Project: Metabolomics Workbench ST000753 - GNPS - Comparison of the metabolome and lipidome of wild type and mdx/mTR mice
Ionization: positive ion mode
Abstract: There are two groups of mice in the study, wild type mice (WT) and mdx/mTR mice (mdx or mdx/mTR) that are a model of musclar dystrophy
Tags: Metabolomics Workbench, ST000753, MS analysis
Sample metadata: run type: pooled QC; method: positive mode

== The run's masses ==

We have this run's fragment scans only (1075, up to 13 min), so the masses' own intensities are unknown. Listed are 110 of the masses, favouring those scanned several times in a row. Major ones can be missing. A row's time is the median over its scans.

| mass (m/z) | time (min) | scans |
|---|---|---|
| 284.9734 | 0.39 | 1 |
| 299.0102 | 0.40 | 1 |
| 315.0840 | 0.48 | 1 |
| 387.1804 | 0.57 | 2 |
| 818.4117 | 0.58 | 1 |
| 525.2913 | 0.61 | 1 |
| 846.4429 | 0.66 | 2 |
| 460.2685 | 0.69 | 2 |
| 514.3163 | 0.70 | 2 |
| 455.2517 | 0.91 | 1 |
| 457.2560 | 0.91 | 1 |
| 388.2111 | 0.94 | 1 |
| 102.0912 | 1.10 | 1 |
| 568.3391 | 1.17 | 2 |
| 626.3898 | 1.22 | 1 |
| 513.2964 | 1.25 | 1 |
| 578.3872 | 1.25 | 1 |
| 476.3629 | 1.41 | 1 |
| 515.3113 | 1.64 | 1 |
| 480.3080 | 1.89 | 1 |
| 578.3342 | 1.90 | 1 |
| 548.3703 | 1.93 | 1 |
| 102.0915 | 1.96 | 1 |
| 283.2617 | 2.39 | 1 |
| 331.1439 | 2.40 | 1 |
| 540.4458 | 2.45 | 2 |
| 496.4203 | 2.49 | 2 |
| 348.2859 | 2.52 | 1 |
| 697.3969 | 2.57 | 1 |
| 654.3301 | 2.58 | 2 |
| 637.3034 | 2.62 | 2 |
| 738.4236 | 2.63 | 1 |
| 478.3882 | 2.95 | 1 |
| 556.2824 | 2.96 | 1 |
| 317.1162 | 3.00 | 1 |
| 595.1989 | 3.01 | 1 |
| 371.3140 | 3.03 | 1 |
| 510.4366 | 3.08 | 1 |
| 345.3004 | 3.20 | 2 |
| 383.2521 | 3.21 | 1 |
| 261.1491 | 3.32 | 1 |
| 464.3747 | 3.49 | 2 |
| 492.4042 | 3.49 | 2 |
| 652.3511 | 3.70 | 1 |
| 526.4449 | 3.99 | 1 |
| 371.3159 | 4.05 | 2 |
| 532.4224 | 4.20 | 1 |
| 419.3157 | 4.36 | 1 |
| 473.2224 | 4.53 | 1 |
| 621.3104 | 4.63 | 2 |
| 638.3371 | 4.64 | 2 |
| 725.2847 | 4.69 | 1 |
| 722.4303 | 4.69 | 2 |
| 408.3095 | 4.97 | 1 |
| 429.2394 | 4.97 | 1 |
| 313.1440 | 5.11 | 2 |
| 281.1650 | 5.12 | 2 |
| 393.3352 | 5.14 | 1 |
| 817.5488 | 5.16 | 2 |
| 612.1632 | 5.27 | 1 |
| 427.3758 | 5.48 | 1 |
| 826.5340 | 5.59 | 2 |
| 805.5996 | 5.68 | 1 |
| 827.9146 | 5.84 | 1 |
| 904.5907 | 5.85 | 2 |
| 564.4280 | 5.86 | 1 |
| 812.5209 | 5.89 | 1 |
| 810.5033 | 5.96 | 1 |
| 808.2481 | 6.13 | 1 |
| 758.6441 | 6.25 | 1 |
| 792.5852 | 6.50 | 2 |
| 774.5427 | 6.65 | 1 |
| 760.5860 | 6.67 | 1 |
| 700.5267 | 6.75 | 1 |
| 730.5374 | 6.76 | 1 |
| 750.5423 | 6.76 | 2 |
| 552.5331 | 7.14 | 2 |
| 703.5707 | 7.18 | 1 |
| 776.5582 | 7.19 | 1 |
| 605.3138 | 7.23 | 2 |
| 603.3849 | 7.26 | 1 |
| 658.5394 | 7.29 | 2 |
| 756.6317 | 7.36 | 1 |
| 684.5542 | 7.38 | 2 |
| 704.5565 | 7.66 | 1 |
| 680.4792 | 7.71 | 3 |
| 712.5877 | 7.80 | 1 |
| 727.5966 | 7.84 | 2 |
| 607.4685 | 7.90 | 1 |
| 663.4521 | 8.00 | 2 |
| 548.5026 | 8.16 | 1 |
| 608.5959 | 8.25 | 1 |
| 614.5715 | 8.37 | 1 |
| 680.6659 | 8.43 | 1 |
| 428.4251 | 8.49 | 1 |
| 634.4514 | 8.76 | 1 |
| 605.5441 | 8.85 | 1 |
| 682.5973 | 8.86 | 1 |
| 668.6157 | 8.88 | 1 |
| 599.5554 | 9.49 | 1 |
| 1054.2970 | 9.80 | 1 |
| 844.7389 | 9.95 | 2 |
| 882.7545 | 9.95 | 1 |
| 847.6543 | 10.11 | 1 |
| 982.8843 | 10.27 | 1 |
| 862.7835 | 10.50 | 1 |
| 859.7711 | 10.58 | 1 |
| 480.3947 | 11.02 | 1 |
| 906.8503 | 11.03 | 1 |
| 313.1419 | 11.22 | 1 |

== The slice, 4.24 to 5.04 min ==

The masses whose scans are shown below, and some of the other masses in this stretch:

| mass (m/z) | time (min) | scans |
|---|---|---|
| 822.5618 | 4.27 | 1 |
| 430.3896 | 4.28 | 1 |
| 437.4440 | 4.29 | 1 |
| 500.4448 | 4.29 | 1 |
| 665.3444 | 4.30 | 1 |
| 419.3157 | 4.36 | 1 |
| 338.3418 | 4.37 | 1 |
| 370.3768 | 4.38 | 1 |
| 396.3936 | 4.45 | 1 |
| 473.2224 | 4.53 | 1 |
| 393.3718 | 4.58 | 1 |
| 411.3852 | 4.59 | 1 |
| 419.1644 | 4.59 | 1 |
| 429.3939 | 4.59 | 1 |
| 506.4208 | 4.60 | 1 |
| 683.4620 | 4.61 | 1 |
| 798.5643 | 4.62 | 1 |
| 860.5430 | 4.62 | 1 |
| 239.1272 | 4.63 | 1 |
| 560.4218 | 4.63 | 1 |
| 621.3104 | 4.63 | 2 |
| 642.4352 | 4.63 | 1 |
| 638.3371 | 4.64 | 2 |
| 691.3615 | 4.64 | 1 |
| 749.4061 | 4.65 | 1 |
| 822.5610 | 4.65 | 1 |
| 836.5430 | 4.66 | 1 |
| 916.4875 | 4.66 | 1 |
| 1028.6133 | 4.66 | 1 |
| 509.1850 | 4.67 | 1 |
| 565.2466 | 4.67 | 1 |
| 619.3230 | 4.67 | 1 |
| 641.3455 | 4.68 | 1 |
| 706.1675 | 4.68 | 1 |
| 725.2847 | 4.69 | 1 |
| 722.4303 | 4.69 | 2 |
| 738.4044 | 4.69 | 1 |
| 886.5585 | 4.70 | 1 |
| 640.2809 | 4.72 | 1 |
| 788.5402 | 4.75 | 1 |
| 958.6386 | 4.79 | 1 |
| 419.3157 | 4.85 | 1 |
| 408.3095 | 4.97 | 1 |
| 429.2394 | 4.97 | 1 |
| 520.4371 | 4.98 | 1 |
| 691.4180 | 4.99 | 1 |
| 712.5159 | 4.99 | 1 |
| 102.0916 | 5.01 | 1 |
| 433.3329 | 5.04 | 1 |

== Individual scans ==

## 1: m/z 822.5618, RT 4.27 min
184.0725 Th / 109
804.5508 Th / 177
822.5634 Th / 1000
Tentative composition C46H81NO9P+.
Annotated peaks:
  m/z 184.0725 C5H15NO4P+
  m/z 804.5508 C46H79NO8P+ (loss of H2O)
  m/z 822.5634 precursor

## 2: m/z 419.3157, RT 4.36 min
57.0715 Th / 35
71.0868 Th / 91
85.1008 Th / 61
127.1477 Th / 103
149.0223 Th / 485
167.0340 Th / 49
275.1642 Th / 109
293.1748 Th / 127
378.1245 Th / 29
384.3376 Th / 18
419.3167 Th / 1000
[M+H]+ of C26H42O4; probably Diisononyl phthalate, CC(C)CCCCCCOC(=O)c1ccccc1C(=O)OCCCCCCC(C)C or a near isomer. Class: Benzene and substituted derivatives.
Annotated peaks:
  m/z 85.1008 C6H13+
  m/z 127.1477 C9H19+
  m/z 149.0223 C8H5O3+
  m/z 167.0340 C8H7O4+
  m/z 275.1642 C17H23O3+
  m/z 293.1748 C17H25O4+
  m/z 419.3167 precursor

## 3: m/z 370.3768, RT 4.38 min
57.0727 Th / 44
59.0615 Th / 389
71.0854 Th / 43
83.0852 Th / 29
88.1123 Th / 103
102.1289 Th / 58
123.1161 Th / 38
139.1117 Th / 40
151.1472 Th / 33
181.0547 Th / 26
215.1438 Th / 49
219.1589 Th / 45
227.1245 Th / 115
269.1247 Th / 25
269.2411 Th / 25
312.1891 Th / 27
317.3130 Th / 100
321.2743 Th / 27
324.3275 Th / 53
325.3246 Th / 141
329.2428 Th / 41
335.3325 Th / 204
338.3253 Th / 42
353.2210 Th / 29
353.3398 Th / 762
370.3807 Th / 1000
Fragments with one fitting formula: 139.1117 C9H15O+, 88.1123 C5H14N+, 71.0854 C5H11+.

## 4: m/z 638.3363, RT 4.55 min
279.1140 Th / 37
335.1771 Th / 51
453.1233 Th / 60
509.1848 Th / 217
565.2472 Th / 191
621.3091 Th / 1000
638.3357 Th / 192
Tentative composition C33H54NO7P2+.
Ranked candidates for C33H50O7P2 [M+NH4]+:
  CC(C)(C)c1ccc(OP2OCC3(CO2)COP(=O)(Oc2ccc(C(C)(C)C)cc2C(C)(C)C)OC3)c(C(C)(C)C)c1 39%
  not listed 61%
Annotated peaks:
  m/z 453.1233 C21H27O7P2+
  m/z 509.1848 C25H35O7P2+
  m/z 565.2472 C29H43O7P2+ (loss of C4H11N)
  m/z 621.3091 C33H51O7P2+ (loss of NH3)
  m/z 638.3357 precursor

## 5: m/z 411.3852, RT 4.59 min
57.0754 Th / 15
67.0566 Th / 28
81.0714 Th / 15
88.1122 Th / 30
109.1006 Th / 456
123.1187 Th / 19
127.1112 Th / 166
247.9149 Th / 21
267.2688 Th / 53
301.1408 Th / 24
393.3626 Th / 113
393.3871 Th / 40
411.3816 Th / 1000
Tentative composition C26H51O3+. A better scan would help confirm this.
Annotated peaks:
  m/z 109.1006 C8H13+
  m/z 127.1112 C8H15O+
  m/z 267.2688 C18H35O+
  m/z 411.3816 precursor

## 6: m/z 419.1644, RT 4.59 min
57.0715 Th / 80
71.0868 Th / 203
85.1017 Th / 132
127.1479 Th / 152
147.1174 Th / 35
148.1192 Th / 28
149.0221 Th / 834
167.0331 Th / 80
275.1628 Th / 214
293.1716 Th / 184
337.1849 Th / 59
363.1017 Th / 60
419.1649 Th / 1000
Fragments with one fitting formula: 127.1479 C9H19+, 85.1017 C6H13+.

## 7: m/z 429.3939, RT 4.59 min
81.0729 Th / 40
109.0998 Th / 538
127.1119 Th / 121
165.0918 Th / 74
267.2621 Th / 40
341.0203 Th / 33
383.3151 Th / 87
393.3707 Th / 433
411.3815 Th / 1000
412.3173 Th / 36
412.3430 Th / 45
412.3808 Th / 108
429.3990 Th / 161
Precursor loses H2O to 411.3815, 2 H2O to 393.3707. Fragments with one fitting formula: 127.1119 C8H15O+.

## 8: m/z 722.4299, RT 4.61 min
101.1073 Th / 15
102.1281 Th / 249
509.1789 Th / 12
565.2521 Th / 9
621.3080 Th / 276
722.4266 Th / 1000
Fragments with one fitting formula: 102.1281 C6H16N+, 101.1073 C5H13N2+.

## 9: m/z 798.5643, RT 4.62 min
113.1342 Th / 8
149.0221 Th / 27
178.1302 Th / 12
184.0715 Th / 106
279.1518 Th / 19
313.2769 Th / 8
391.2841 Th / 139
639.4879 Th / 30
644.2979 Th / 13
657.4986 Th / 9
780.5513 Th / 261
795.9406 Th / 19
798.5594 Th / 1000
C44H81NO9P+; most likely C44H80NO9P as [M+H]+. No structure assigned.
Annotated peaks:
  m/z 149.0221 C8H5O3+
  m/z 391.2841 C24H39O4+
  m/z 639.4879 C41H68O3P+
  m/z 780.5513 C44H79NO8P+ (loss of H2O)
  m/z 798.5594 precursor

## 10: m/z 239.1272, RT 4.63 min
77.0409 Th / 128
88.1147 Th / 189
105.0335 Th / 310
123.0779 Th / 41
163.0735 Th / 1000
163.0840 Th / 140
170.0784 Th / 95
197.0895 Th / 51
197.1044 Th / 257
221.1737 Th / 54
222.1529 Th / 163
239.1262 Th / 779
Tentative composition C13H19O4+. This spectrum alone may not be enough to confirm it.

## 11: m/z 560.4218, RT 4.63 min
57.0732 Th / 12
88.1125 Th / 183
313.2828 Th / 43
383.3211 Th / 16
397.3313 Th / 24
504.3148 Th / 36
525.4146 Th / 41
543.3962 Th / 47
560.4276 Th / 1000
Precursor loses NH3 to 543.3962. Fragments with one fitting formula: 88.1125 C5H14N+.

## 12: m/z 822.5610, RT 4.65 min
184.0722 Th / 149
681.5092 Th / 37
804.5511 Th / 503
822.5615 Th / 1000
C46H81NO9P+; most likely C46H80NO9P as [M+H]+. No structure assigned. Class: Glycerophospholipids.
Annotated peaks:
  m/z 184.0722 C5H15NO4P+
  m/z 681.5092 C43H69O6+
  m/z 804.5511 C46H79NO8P+ (loss of H2O)
  m/z 822.5615 precursor

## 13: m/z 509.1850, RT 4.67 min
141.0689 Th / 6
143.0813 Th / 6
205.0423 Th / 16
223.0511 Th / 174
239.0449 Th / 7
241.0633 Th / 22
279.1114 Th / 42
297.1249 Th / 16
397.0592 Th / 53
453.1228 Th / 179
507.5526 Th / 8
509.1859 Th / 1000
Reads as metal adduct ion.

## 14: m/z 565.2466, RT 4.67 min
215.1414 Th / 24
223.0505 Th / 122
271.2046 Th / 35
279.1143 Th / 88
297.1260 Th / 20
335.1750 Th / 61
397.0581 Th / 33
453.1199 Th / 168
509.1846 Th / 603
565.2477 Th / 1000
Tentative composition C29H43O7P2+.
Annotated peaks:
  m/z 215.1414 C15H19O+
  m/z 223.0505 C11H12O3P+
  m/z 271.2046 C19H27O+
  m/z 397.0581 C17H19O7P2+
  m/z 453.1199 C21H27O7P2+
  m/z 509.1846 C25H35O7P2+ (loss of C4H8)
  m/z 565.2477 precursor

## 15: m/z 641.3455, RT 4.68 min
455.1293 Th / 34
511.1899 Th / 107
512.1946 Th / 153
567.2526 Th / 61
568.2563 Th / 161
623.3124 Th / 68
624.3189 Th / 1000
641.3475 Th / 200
Precursor loses NH3 to 624.3189. Ranked ion formulas (unconfirmed): C28H53N2O14+ 0.10.

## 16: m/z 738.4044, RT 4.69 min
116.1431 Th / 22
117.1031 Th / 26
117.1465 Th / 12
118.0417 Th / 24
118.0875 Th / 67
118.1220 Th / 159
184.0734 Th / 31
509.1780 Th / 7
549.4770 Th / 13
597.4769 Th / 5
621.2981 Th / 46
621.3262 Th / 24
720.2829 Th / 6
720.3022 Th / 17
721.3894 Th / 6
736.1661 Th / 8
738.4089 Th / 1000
Fragments with one fitting formula: 118.1220 C6H16NO+, 116.1431 C7H18N+.

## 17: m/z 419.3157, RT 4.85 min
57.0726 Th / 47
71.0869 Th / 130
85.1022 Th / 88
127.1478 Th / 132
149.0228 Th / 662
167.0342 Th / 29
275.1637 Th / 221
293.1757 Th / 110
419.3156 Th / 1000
[M+H]+ of C26H42O4; probably Diisononyl phthalate, CC(C)CCCCCCOC(=O)c1ccccc1C(=O)OCCCCCCC(C)C or a near isomer.
Annotated peaks:
  m/z 127.1478 C9H19+
  m/z 149.0228 C8H5O3+
  m/z 167.0342 C8H7O4+
  m/z 275.1637 C17H23O3+
  m/z 293.1757 C17H25O4+
  m/z 419.3156 precursor

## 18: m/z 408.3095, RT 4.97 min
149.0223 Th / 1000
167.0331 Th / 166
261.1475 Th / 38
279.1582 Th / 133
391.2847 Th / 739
C24H42NO4+; most likely C24H38O4 as [M+NH4]+. No structure assigned.
Annotated peaks:
  m/z 149.0223 C8H5O3+
  m/z 167.0331 C8H7O4+
  m/z 279.1582 C16H23O4+
  m/z 391.2847 C24H39O4+ (loss of NH3)

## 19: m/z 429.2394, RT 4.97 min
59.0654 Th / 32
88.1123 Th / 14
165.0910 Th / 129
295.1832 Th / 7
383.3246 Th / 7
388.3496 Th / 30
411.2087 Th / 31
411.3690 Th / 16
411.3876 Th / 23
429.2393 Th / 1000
Elutes with scan 18, and the two masses fit one molecule, C24H38O4, as [M+NH4]+ there and [M+K]+ here. That would make the ion C24H38KO4+.

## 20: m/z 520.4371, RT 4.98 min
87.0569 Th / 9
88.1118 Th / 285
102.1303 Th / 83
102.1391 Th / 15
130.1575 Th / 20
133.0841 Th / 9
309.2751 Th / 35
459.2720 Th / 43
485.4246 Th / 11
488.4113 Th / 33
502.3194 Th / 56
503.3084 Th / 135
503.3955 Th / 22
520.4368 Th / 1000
Precursor loses CH4O to 488.4113. Fragments with one fitting formula: 88.1118 C5H14N+.

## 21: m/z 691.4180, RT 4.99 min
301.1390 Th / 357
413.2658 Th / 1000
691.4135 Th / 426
Tentative composition C40H60NaO8+.
Annotated peaks:
  m/z 301.1390 C16H22NaO4+
  m/z 691.4135 precursor

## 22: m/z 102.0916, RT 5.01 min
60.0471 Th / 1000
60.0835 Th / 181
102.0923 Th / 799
Tentative composition C5H12NO+.

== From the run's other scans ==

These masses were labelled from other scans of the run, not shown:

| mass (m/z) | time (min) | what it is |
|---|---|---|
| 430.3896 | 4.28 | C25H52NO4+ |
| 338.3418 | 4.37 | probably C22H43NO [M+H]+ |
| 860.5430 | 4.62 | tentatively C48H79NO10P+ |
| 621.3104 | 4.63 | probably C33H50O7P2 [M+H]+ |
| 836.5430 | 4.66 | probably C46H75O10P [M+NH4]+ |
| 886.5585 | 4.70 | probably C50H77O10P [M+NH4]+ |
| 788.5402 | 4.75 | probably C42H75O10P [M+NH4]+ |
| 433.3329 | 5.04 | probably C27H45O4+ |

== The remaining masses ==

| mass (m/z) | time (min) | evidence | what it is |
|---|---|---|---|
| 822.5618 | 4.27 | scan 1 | tentatively C46H81NO9P+ |
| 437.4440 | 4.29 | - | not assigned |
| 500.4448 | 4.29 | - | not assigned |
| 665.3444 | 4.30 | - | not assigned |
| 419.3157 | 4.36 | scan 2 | likely Diisononyl phthalate or an isomer, C26H42O4 [M+H]+, usually a lab contaminant |
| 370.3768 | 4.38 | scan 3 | not assigned |
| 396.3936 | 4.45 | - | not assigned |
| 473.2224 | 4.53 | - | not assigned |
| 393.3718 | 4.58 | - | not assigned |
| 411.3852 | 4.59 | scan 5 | tentatively C26H51O3+ |
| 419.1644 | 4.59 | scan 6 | not assigned |
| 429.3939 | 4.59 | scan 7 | not assigned |
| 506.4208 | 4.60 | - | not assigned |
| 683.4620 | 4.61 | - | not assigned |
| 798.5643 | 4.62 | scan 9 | probably C44H80NO9P [M+H]+ |
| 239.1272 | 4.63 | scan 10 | tentatively C13H19O4+ |
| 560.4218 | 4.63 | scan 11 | not assigned |
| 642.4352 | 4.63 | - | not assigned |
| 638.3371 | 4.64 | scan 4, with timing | probably [M+NH4]+ of the molecule that gives 621.3104 (C33H50O7P2) |
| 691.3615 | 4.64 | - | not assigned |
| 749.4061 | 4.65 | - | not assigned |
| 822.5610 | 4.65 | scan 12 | probably C46H80NO9P [M+H]+ |
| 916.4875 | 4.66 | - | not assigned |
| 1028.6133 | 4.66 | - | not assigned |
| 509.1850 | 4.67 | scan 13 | probably a metal adduct ion |
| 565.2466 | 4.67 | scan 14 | tentatively C29H43O7P2+ |
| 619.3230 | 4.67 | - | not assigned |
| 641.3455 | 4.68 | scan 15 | not assigned |
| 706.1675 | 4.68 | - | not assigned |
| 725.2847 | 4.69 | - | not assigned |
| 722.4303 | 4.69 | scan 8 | not assigned |
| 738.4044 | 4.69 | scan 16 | not assigned |
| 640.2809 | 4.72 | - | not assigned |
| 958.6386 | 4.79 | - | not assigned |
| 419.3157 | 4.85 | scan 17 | likely Diisononyl phthalate or an isomer, C26H42O4 [M+H]+, usually a lab contaminant |
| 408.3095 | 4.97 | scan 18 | probably C24H38O4 [M+NH4]+ |
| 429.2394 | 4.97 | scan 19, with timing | probably [M+K]+ of the molecule that gives 408.3095 (C24H38O4) |
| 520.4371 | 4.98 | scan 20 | not assigned |
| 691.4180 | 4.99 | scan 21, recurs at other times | tentatively C40H60NaO8+ (perhaps background, or a peak's tail) |
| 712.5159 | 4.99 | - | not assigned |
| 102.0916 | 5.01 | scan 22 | tentatively C5H12NO+ |

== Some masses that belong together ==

- At 4.63 min, 2 masses probably come from one molecule, C33H50O7P2: 621.3104 [M+H]+ and 638.3371 [M+NH4]+.
- At 4.97 min, 2 masses probably come from one molecule, C24H38O4: 408.3095 [M+NH4]+ and 429.2394 [M+K]+.